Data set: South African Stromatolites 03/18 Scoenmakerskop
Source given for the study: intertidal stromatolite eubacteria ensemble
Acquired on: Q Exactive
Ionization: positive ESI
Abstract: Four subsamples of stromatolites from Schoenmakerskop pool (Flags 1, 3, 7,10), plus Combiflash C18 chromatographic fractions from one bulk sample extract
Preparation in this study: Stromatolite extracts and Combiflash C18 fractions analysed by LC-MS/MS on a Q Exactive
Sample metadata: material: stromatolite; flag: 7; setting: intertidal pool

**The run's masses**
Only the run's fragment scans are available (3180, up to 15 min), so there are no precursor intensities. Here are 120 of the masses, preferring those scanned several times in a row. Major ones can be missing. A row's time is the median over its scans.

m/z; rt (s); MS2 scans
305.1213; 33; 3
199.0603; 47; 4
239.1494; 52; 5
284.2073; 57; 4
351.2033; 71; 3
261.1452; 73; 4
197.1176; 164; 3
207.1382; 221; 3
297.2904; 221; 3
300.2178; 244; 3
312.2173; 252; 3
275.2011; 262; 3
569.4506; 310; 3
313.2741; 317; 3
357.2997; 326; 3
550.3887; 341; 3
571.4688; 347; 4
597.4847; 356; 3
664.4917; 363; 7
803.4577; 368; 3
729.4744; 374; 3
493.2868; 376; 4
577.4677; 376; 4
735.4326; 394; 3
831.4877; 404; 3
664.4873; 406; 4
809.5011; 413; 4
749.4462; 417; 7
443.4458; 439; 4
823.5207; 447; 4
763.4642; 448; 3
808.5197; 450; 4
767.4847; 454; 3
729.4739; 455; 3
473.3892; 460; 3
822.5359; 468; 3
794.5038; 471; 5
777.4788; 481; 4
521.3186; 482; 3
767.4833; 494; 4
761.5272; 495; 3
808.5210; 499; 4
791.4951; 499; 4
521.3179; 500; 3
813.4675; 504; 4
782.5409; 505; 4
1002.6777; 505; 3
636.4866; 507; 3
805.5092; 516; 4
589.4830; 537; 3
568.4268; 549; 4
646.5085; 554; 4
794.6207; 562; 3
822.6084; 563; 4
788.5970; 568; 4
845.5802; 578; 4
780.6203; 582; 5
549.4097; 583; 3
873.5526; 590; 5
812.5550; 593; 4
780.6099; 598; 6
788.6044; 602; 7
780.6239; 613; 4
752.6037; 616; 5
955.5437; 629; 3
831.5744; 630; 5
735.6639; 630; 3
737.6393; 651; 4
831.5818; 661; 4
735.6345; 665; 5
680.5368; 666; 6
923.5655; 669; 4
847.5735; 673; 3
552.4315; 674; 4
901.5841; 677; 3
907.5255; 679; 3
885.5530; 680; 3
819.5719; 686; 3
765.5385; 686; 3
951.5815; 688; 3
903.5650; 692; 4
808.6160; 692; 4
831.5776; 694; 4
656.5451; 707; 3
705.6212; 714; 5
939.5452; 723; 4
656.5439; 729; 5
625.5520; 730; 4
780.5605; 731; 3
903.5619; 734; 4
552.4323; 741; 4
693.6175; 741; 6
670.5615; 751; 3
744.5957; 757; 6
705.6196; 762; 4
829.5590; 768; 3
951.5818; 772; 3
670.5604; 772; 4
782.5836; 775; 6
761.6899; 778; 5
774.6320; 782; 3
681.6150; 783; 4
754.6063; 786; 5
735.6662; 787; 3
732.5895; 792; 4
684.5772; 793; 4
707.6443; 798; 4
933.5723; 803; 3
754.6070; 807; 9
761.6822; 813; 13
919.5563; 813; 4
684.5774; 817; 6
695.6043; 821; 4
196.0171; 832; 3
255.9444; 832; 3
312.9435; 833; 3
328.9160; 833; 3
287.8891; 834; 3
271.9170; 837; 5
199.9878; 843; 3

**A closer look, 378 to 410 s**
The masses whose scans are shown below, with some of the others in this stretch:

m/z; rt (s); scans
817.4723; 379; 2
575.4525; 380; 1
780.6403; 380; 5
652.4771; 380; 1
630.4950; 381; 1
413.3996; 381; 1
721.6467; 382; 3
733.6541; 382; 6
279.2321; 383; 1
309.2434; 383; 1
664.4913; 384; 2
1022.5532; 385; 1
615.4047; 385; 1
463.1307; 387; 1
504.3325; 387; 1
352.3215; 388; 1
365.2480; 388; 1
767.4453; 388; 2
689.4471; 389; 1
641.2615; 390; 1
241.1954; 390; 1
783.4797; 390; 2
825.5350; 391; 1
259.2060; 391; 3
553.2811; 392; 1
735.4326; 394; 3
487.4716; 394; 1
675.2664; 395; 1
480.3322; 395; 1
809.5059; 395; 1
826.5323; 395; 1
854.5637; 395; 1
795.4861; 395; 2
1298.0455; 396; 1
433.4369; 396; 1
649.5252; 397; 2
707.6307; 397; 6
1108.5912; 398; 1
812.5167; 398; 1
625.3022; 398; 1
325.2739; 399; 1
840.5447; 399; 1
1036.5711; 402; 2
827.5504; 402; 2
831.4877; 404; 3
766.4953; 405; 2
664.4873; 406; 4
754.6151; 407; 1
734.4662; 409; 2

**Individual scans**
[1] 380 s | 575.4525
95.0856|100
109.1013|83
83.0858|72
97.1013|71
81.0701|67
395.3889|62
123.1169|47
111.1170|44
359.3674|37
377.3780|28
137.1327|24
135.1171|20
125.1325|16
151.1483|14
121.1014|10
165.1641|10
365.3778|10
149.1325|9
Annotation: Neutral losses: C6H12O6 to 395.3889. Ranked ion formulas (unconfirmed): C32H63O8+, score 0.78. Top candidate: [M+H]+ of C32H62O8. Assuming C32H63O8+: assigned ions: 395.3889 C26H51O2+, 377.3780 C26H49O+, 365.3778 C25H49O+, 165.1641 C12H21+, 151.1483 C11H19+, 149.1325 C11H17+, 137.1327 C10H17+, 135.1171 C10H15+, 125.1325 C9H17+, 123.1169 C9H15+, 121.1014 C9H13+, 111.1170 C8H15+, 109.1013 C8H13+, 97.1013 C7H13+, 95.0856 C7H11+, 83.0858 C6H11+, 81.0701 C6H9+. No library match. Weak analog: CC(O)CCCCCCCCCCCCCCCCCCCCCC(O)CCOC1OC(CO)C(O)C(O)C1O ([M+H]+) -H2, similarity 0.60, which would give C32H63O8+.

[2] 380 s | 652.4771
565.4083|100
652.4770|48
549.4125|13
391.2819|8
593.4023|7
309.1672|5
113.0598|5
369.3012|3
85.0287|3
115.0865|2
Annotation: Ion formula probably C35H67NNaO8+.
Assigned peaks: 113.0598: C6H9O2+; 309.1672: C15H26NaO5+; 391.2819: C22H40NaO4+; 549.4125: C31H58NaO6+; 593.4023: C32H58NaO8+ (loss of C3H9N); 652.4770: precursor

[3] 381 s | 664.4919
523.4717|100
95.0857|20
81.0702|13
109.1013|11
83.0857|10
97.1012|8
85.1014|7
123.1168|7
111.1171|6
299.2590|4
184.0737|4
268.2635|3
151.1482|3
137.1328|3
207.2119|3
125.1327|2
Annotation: PE 30:0, C35H70NO8P, [M+H]+; phosphatidylethanolamine by its class-specific fragments.
Assigned peaks: 81.0702: C6H9+; 83.0857: C6H11+; 85.1014: C6H13+; 95.0857: C7H11+; 97.1012: C7H13+; 109.1013: C8H13+; 111.1171: C8H15+; 123.1168: C9H15+; 523.4717: C33H63O4+

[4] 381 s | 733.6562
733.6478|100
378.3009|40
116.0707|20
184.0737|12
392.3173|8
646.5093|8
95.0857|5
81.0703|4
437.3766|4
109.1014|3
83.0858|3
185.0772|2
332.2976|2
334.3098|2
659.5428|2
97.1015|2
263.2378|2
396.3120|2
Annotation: Low-mass fragments fit 116.0707 C5H10NO2+, 109.1014 C8H13+, 95.0857 C7H11+, 83.0858 C6H11+, 81.0703 C6H9+. Formula: undetermined. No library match.

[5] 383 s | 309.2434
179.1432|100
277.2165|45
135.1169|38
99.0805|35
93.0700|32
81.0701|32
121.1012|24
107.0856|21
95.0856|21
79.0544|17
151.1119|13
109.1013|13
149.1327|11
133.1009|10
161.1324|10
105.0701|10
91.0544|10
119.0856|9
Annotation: A weak lead: FA 18:3;O methyl ester, C19H32O3, [M+H]+.
Assigned peaks: 79.0544: C6H7+; 81.0701: C6H9+; 91.0544: C7H7+; 93.0700: C7H9+; 95.0856: C7H11+; 99.0805: C6H11O+; 105.0701: C8H9+; 107.0856: C8H11+; 109.1013: C8H13+; 119.0856: C9H11+; 121.1012: C9H13+; 133.1009: C10H13+; 135.1169: C10H15+; 149.1327: C11H17+; 151.1119: C10H15O+; 161.1324: C12H17+; 179.1432: C12H19O+; 277.2165: C18H29O2+ (loss of CH4O)

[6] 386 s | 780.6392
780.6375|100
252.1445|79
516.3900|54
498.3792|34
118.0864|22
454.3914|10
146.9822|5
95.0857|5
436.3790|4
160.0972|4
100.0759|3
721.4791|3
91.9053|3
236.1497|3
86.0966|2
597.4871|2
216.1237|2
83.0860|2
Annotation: Ion formula probably C46H86NO8+.
Assigned peaks: 95.0857: C7H11+; 118.0864: C5H12NO2+; 160.0972: C7H14NO3+; 252.1445: C10H22NO6+; 436.3790: C27H50NO3+; 454.3914: C27H52NO4+; 498.3792: C28H52NO6+; 516.3900: C28H54NO7+; 780.6375: precursor

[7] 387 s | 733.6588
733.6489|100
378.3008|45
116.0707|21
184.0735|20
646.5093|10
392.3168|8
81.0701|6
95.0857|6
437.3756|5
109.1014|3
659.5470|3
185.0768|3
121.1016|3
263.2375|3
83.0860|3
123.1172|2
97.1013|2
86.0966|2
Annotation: Low-mass fragments fit 121.1016 C9H13+, 116.0707 C5H10NO2+, 109.1014 C8H13+, 95.0857 C7H11+, 83.0860 C6H11+, 81.0701 C6H9+. Formula: undetermined. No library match.

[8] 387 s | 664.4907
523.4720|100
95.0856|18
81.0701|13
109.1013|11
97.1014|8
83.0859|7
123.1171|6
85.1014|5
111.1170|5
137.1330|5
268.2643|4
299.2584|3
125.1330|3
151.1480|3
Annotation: phosphatidylethanolamine; PE 30:0; C35H70NO8P; [M+H]+.
Assigned peaks: 81.0701: C6H9+; 83.0859: C6H11+; 85.1014: C6H13+; 95.0856: C7H11+; 97.1014: C7H13+; 109.1013: C8H13+; 111.1170: C8H15+; 123.1171: C9H15+; 137.1330: C10H17+; 523.4720: C33H63O4+

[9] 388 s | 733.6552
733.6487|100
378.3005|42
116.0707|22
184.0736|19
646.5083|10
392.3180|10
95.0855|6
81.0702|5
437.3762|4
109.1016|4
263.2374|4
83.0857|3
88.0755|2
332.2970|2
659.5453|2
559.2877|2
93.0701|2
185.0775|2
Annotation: Low-mass fragments fit 116.0707 C5H10NO2+, 109.1016 C8H13+, 95.0855 C7H11+, 88.0755 C4H10NO+, 83.0857 C6H11+, 81.0702 C6H9+. Formula: undetermined. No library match.

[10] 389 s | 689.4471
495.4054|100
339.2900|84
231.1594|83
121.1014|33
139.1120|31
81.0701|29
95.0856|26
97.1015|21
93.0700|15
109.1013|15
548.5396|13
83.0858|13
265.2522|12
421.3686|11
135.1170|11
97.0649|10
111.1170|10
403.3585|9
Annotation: Ion formula probably C36H65O12+.
Assigned peaks: 81.0701: C6H9+; 83.0858: C6H11+; 93.0700: C7H9+; 95.0856: C7H11+; 97.0649: C6H9O+; 97.1015: C7H13+; 109.1013: C8H13+; 111.1170: C8H15+; 121.1014: C9H13+; 135.1170: C10H15+; 139.1120: C9H15O+; 231.1594: C12H23O4+; 265.2522: C18H33O+; 339.2900: C21H39O3+; 403.3585: C27H47O2+; 421.3686: C27H49O3+; 495.4054: C30H55O5+

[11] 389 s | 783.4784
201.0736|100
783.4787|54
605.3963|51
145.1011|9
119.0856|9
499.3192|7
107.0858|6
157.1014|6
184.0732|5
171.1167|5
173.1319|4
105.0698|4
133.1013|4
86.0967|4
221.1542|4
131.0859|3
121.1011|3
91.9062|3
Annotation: C47H68NaO8+; most likely C47H68O8 as [M+Na]+. No structure assigned.
Assigned peaks: 105.0698: C8H9+; 107.0858: C8H11+; 119.0856: C9H11+; 133.1013: C10H13+; 145.1011: C11H13+; 157.1014: C12H13+; 171.1167: C13H15+; 173.1319: C13H17+; 201.0736: C7H14NaO5+; 605.3963: C40H54NaO3+; 783.4787: precursor

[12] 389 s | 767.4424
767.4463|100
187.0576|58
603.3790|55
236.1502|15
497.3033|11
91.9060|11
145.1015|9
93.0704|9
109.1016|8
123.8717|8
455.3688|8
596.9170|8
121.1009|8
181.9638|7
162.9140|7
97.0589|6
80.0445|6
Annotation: Low-mass fragments fit 145.1015 C11H13+, 121.1009 C9H13+, 109.1016 C8H13+, 93.0704 C7H9+. Formula: undetermined. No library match.

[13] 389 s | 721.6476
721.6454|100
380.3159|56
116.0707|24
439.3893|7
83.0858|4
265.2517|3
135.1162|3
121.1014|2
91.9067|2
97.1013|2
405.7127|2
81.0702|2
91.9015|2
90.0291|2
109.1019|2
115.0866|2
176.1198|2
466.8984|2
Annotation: Low-mass fragments fit 135.1162 C10H15+, 116.0707 C5H10NO2+, 83.0858 C6H11+. Ranked ion formulas (unconfirmed): C44H85N2O5+, score 0.27. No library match.

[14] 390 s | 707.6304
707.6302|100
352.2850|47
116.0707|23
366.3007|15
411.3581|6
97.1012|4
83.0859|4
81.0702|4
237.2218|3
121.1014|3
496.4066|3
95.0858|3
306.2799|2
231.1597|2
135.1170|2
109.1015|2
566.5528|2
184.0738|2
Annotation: Low-mass fragments fit 121.1014 C9H13+, 116.0707 C5H10NO2+, 97.1012 C7H13+, 95.0858 C7H11+, 83.0859 C6H11+, 81.0702 C6H9+. Ranked ion formulas (unconfirmed): C43H83N2O5+, score 0.45. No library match.

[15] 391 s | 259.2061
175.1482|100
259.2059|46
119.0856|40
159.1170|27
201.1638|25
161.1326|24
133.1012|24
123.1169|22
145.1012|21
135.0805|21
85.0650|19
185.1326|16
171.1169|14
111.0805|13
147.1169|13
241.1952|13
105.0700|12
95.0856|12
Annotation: Composition C18H27O+; not identified further. Likely class: Prenol lipids. May be an in-source fragment.
Assigned peaks: 85.0650: C5H9O+; 95.0856: C7H11+; 105.0700: C8H9+; 111.0805: C7H11O+; 119.0856: C9H11+; 123.1169: C9H15+; 133.1012: C10H13+; 135.0805: C9H11O+; 145.1012: C11H13+; 147.1169: C11H15+; 159.1170: C12H15+; 161.1326: C12H17+ (loss of C6H10O); 171.1169: C13H15+ (loss of C5H12O); 175.1482: C13H19+ (loss of C5H8O); 185.1326: C14H17+ (loss of C4H10O); 201.1638: C15H21+ (loss of C3H6O); 241.1952: C18H25+ (loss of H2O); 259.2059: precursor

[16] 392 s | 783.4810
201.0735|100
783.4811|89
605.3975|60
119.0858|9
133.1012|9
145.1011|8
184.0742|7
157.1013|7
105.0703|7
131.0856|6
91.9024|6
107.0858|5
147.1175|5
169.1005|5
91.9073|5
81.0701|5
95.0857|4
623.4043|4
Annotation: C47H68NaO8+; most likely C47H68O8 as [M+Na]+. No structure assigned.
Assigned peaks: 81.0701: C6H9+; 95.0857: C7H11+; 105.0703: C8H9+; 107.0858: C8H11+; 119.0858: C9H11+; 131.0856: C10H11+; 133.1012: C10H13+; 145.1011: C11H13+; 147.1175: C11H15+; 157.1013: C12H13+; 169.1005: C13H13+; 201.0735: C7H14NaO5+; 605.3975: C40H54NaO3+; 783.4811: precursor

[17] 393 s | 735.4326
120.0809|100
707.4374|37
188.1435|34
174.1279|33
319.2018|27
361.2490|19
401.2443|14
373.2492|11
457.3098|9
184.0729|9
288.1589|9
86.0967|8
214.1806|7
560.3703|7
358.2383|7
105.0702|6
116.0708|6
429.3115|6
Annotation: Neutral losses: CO to 707.4374. Low-mass fragments fit 174.1279 C12H16N+, 120.0809 C8H10N+, 116.0708 C5H10NO2+, 105.0702 C8H9+, 86.0967 C5H12N+. Commonly read as 120.0809 (phenylalanine immonium), though other structures fit. Formula: undetermined. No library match.

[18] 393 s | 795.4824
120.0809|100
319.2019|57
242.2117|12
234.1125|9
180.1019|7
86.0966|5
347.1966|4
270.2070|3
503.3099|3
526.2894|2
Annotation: Low-mass fragments fit 120.0809 C8H10N+, 86.0966 C5H12N+. Commonly read as 120.0809 (phenylalanine immonium), though other structures fit. Formula: undetermined. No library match.

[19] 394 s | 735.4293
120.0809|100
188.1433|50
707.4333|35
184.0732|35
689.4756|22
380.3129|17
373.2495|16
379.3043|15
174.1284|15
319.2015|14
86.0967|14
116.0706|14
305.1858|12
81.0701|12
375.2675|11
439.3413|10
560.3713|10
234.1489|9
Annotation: Neutral losses: CO to 707.4333. Low-mass fragments fit 174.1284 C12H16N+, 120.0809 C8H10N+, 116.0706 C5H10NO2+, 86.0967 C5H12N+, 81.0701 C6H9+. Commonly read as 120.0809 (phenylalanine immonium), though other structures fit. Formula: undetermined. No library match.

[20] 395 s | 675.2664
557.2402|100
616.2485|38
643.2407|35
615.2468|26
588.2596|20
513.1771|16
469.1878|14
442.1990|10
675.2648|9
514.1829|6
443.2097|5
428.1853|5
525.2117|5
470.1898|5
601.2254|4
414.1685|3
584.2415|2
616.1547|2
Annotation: Ion formula probably C35H39N4O10+.
Assigned peaks: 428.1853: C27H26NO4+; 588.2596: C34H38NO8+ (loss of CHN3O2); 615.2468: C33H35N4O8+ (loss of C2H4O2); 643.2407: C34H35N4O9+ (loss of CH4O); 675.2648: precursor

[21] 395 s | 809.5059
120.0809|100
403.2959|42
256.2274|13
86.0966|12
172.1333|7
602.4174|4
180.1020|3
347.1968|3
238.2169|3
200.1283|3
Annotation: Low-mass fragments fit 120.0809 C8H10N+, 86.0966 C5H12N+. Commonly read as 120.0809 (phenylalanine immonium), though other structures fit. Formula: undetermined. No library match.

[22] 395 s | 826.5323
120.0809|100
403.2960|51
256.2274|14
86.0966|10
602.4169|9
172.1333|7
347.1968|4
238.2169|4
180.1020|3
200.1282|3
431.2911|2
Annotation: Low-mass fragments fit 120.0809 C8H10N+, 86.0966 C5H12N+. Commonly read as 120.0809 (phenylalanine immonium), though other structures fit. Formula: undetermined. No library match.

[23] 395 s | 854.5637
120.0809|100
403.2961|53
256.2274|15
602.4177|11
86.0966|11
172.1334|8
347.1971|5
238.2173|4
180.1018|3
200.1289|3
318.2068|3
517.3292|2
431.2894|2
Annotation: Low-mass fragments fit 172.1334 C9H18NO2+, 120.0809 C8H10N+, 86.0966 C5H12N+. Commonly read as 120.0809 (phenylalanine immonium), though other structures fit. Formula: undetermined. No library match.

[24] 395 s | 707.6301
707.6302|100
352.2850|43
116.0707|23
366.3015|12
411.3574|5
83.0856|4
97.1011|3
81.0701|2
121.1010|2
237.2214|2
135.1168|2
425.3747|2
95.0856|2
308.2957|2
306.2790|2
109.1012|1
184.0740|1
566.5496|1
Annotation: Low-mass fragments fit 121.1010 C9H13+, 116.0707 C5H10NO2+, 97.1011 C7H13+, 83.0856 C6H11+, 81.0701 C6H9+. Ranked ion formulas (unconfirmed): C43H83N2O5+, score 0.46. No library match.

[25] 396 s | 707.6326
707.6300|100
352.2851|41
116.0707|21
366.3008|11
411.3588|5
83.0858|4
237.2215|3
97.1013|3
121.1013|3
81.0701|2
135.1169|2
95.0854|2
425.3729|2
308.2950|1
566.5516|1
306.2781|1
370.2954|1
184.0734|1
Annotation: Low-mass fragments fit 135.1169 C10H15+, 121.1013 C9H13+, 116.0707 C5H10NO2+, 97.1013 C7H13+, 83.0858 C6H11+, 81.0701 C6H9+. Ranked ion formulas (unconfirmed): C43H83N2O5+, score 0.11. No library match.

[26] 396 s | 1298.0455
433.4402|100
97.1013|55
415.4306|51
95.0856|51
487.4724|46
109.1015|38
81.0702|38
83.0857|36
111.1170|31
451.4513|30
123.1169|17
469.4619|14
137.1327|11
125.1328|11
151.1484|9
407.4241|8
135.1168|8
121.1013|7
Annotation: Tentatively 1-(O-glucopyranosyl)-(1,3R,27S,29R)-triacontanetetrol, CC(O)CC(O)CCCCCCCCCCCCCCCCCCCCCCCC(O)CCOC1OC(CO)C(O)C(O)C1O or a related isomer (C36H72O9, [2M+H]+). Likely class: Fatty Acyls. Another ion of the same compound would help confirm this.
Assigned peaks: 81.0702: C6H9+; 83.0857: C6H11+; 95.0856: C7H11+; 97.1013: C7H13+; 109.1015: C8H13+; 111.1170: C8H15+; 121.1013: C9H13+; 123.1169: C9H15+; 125.1328: C9H17+; 135.1168: C10H15+; 137.1327: C10H17+; 151.1484: C11H19+; 407.4241: C28H55O+; 415.4306: C30H55+; 433.4402: C30H57O+; 451.4513: C30H59O2+; 469.4619: C30H61O3+; 487.4724: C30H63O4+

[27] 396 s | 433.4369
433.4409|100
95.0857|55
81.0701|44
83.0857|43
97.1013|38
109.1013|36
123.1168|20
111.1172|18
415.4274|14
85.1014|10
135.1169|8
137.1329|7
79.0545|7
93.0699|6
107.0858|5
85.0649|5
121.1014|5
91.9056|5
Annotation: Neutral losses: H2O to 415.4274. Low-mass fragments fit 137.1329 C10H17+, 135.1169 C10H15+, 123.1168 C9H15+, 121.1014 C9H13+, 111.1172 C8H15+, 109.1013 C8H13+, 107.0858 C8H11+, 97.1013 C7H13+, 95.0857 C7H11+, 93.0699 C7H9+, 85.1014 C6H13+, 85.0649 C5H9O+, 83.0857 C6H11+, 81.0701 C6H9+, 79.0545 C6H7+. Formula: undetermined. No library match.

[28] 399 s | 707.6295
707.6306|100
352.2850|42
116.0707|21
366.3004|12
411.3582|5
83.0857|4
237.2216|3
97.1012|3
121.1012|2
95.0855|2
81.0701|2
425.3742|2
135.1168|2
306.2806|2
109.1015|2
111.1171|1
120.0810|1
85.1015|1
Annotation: Low-mass fragments fit 121.1012 C9H13+, 116.0707 C5H10NO2+, 97.1012 C7H13+, 95.0855 C7H11+, 83.0857 C6H11+, 81.0701 C6H9+. Ranked ion formulas (unconfirmed): C43H83N2O5+, score 0.43. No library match.

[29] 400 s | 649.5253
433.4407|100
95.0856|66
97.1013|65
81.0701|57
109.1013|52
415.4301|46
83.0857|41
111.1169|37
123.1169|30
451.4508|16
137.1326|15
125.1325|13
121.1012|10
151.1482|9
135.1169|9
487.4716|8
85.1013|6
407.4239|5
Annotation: C36H73O9+; most likely C36H72O9 as [M+H]+. No structure assigned. Likely class: Fatty Acyls.
Assigned peaks: 81.0701: C6H9+; 83.0857: C6H11+; 85.1013: C6H13+; 95.0856: C7H11+; 97.1013: C7H13+; 109.1013: C8H13+; 111.1169: C8H15+; 121.1012: C9H13+; 123.1169: C9H15+; 125.1325: C9H17+; 135.1169: C10H15+; 137.1326: C10H17+; 151.1482: C11H19+; 407.4239: C28H55O+; 451.4508: C30H59O2+; 487.4716: C30H63O4+
Possible structures for C36H72O9 [M+H]+ (probability): 53% 1-(O-glucopyranosyl)-(1,3R,27S,29R)-triacontanetetrol, CC(O)CC(O)CCCCCCCCCCCCCCCCCCCCCCCC(O)CCOC1OC(CO)C(O)C(O)C1O; 47% none of these

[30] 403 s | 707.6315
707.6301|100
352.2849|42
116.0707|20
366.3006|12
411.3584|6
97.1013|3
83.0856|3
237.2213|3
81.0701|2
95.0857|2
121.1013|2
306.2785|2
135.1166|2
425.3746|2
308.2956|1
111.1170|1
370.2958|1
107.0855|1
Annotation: Low-mass fragments fit 116.0707 C5H10NO2+, 97.1013 C7H13+, 83.0856 C6H11+, 81.0701 C6H9+. Ranked ion formulas (unconfirmed): C43H83N2O5+, score 0.33. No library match.

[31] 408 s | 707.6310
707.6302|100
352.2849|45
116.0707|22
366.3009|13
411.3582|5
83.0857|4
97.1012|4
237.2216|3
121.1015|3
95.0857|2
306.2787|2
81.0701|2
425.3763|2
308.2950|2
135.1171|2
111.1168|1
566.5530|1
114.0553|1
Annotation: Low-mass fragments fit 121.1015 C9H13+, 116.0707 C5H10NO2+, 97.1012 C7H13+, 83.0857 C6H11+. Ranked ion formulas (unconfirmed): C43H83N2O5+, score 0.46. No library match.

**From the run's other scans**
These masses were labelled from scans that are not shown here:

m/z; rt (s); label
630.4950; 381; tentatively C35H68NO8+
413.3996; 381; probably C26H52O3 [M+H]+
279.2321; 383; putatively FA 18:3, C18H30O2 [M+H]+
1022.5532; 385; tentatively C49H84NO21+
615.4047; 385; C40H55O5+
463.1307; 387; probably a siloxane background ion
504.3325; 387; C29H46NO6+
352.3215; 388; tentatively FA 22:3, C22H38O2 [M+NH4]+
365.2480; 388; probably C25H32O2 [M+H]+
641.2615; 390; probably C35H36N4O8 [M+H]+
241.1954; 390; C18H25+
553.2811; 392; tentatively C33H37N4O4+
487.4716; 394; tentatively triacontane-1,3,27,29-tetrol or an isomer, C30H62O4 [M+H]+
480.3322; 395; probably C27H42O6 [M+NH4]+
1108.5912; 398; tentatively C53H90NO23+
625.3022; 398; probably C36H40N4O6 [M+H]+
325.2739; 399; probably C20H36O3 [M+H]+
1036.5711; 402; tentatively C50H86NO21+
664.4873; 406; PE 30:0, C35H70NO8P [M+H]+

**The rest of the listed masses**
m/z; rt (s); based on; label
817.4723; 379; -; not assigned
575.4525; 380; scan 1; not assigned
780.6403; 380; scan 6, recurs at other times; tentatively C46H86NO8+ (perhaps background, or a peak's tail)
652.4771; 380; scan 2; tentatively C35H67NNaO8+
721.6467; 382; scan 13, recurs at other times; not assigned (perhaps background, or a peak's tail)
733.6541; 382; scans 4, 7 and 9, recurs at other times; not assigned (perhaps background, or a peak's tail)
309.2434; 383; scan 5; tentatively FA 18:3;O methyl ester, C19H32O3 [M+H]+
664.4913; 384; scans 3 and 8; PE 30:0, C35H70NO8P [M+H]+
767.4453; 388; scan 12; not assigned
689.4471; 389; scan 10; tentatively C36H65O12+
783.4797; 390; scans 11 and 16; probably C47H68O8 [M+Na]+
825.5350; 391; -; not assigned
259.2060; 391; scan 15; C18H27O+
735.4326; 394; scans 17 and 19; not assigned
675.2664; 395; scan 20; tentatively C35H39N4O10+
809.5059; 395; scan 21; not assigned
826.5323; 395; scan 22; not assigned
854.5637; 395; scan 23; not assigned
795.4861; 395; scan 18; not assigned
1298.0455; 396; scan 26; tentatively 1-(O-glucopyranosyl)-(1,3R,27S,29R)-triacontanetetrol or an isomer, C36H72O9 [2M+H]+
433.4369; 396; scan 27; not assigned
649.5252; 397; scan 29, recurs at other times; probably C36H72O9 [M+H]+ (perhaps background, or a peak's tail)
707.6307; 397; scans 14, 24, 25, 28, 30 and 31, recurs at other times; not assigned (perhaps background, or a peak's tail)
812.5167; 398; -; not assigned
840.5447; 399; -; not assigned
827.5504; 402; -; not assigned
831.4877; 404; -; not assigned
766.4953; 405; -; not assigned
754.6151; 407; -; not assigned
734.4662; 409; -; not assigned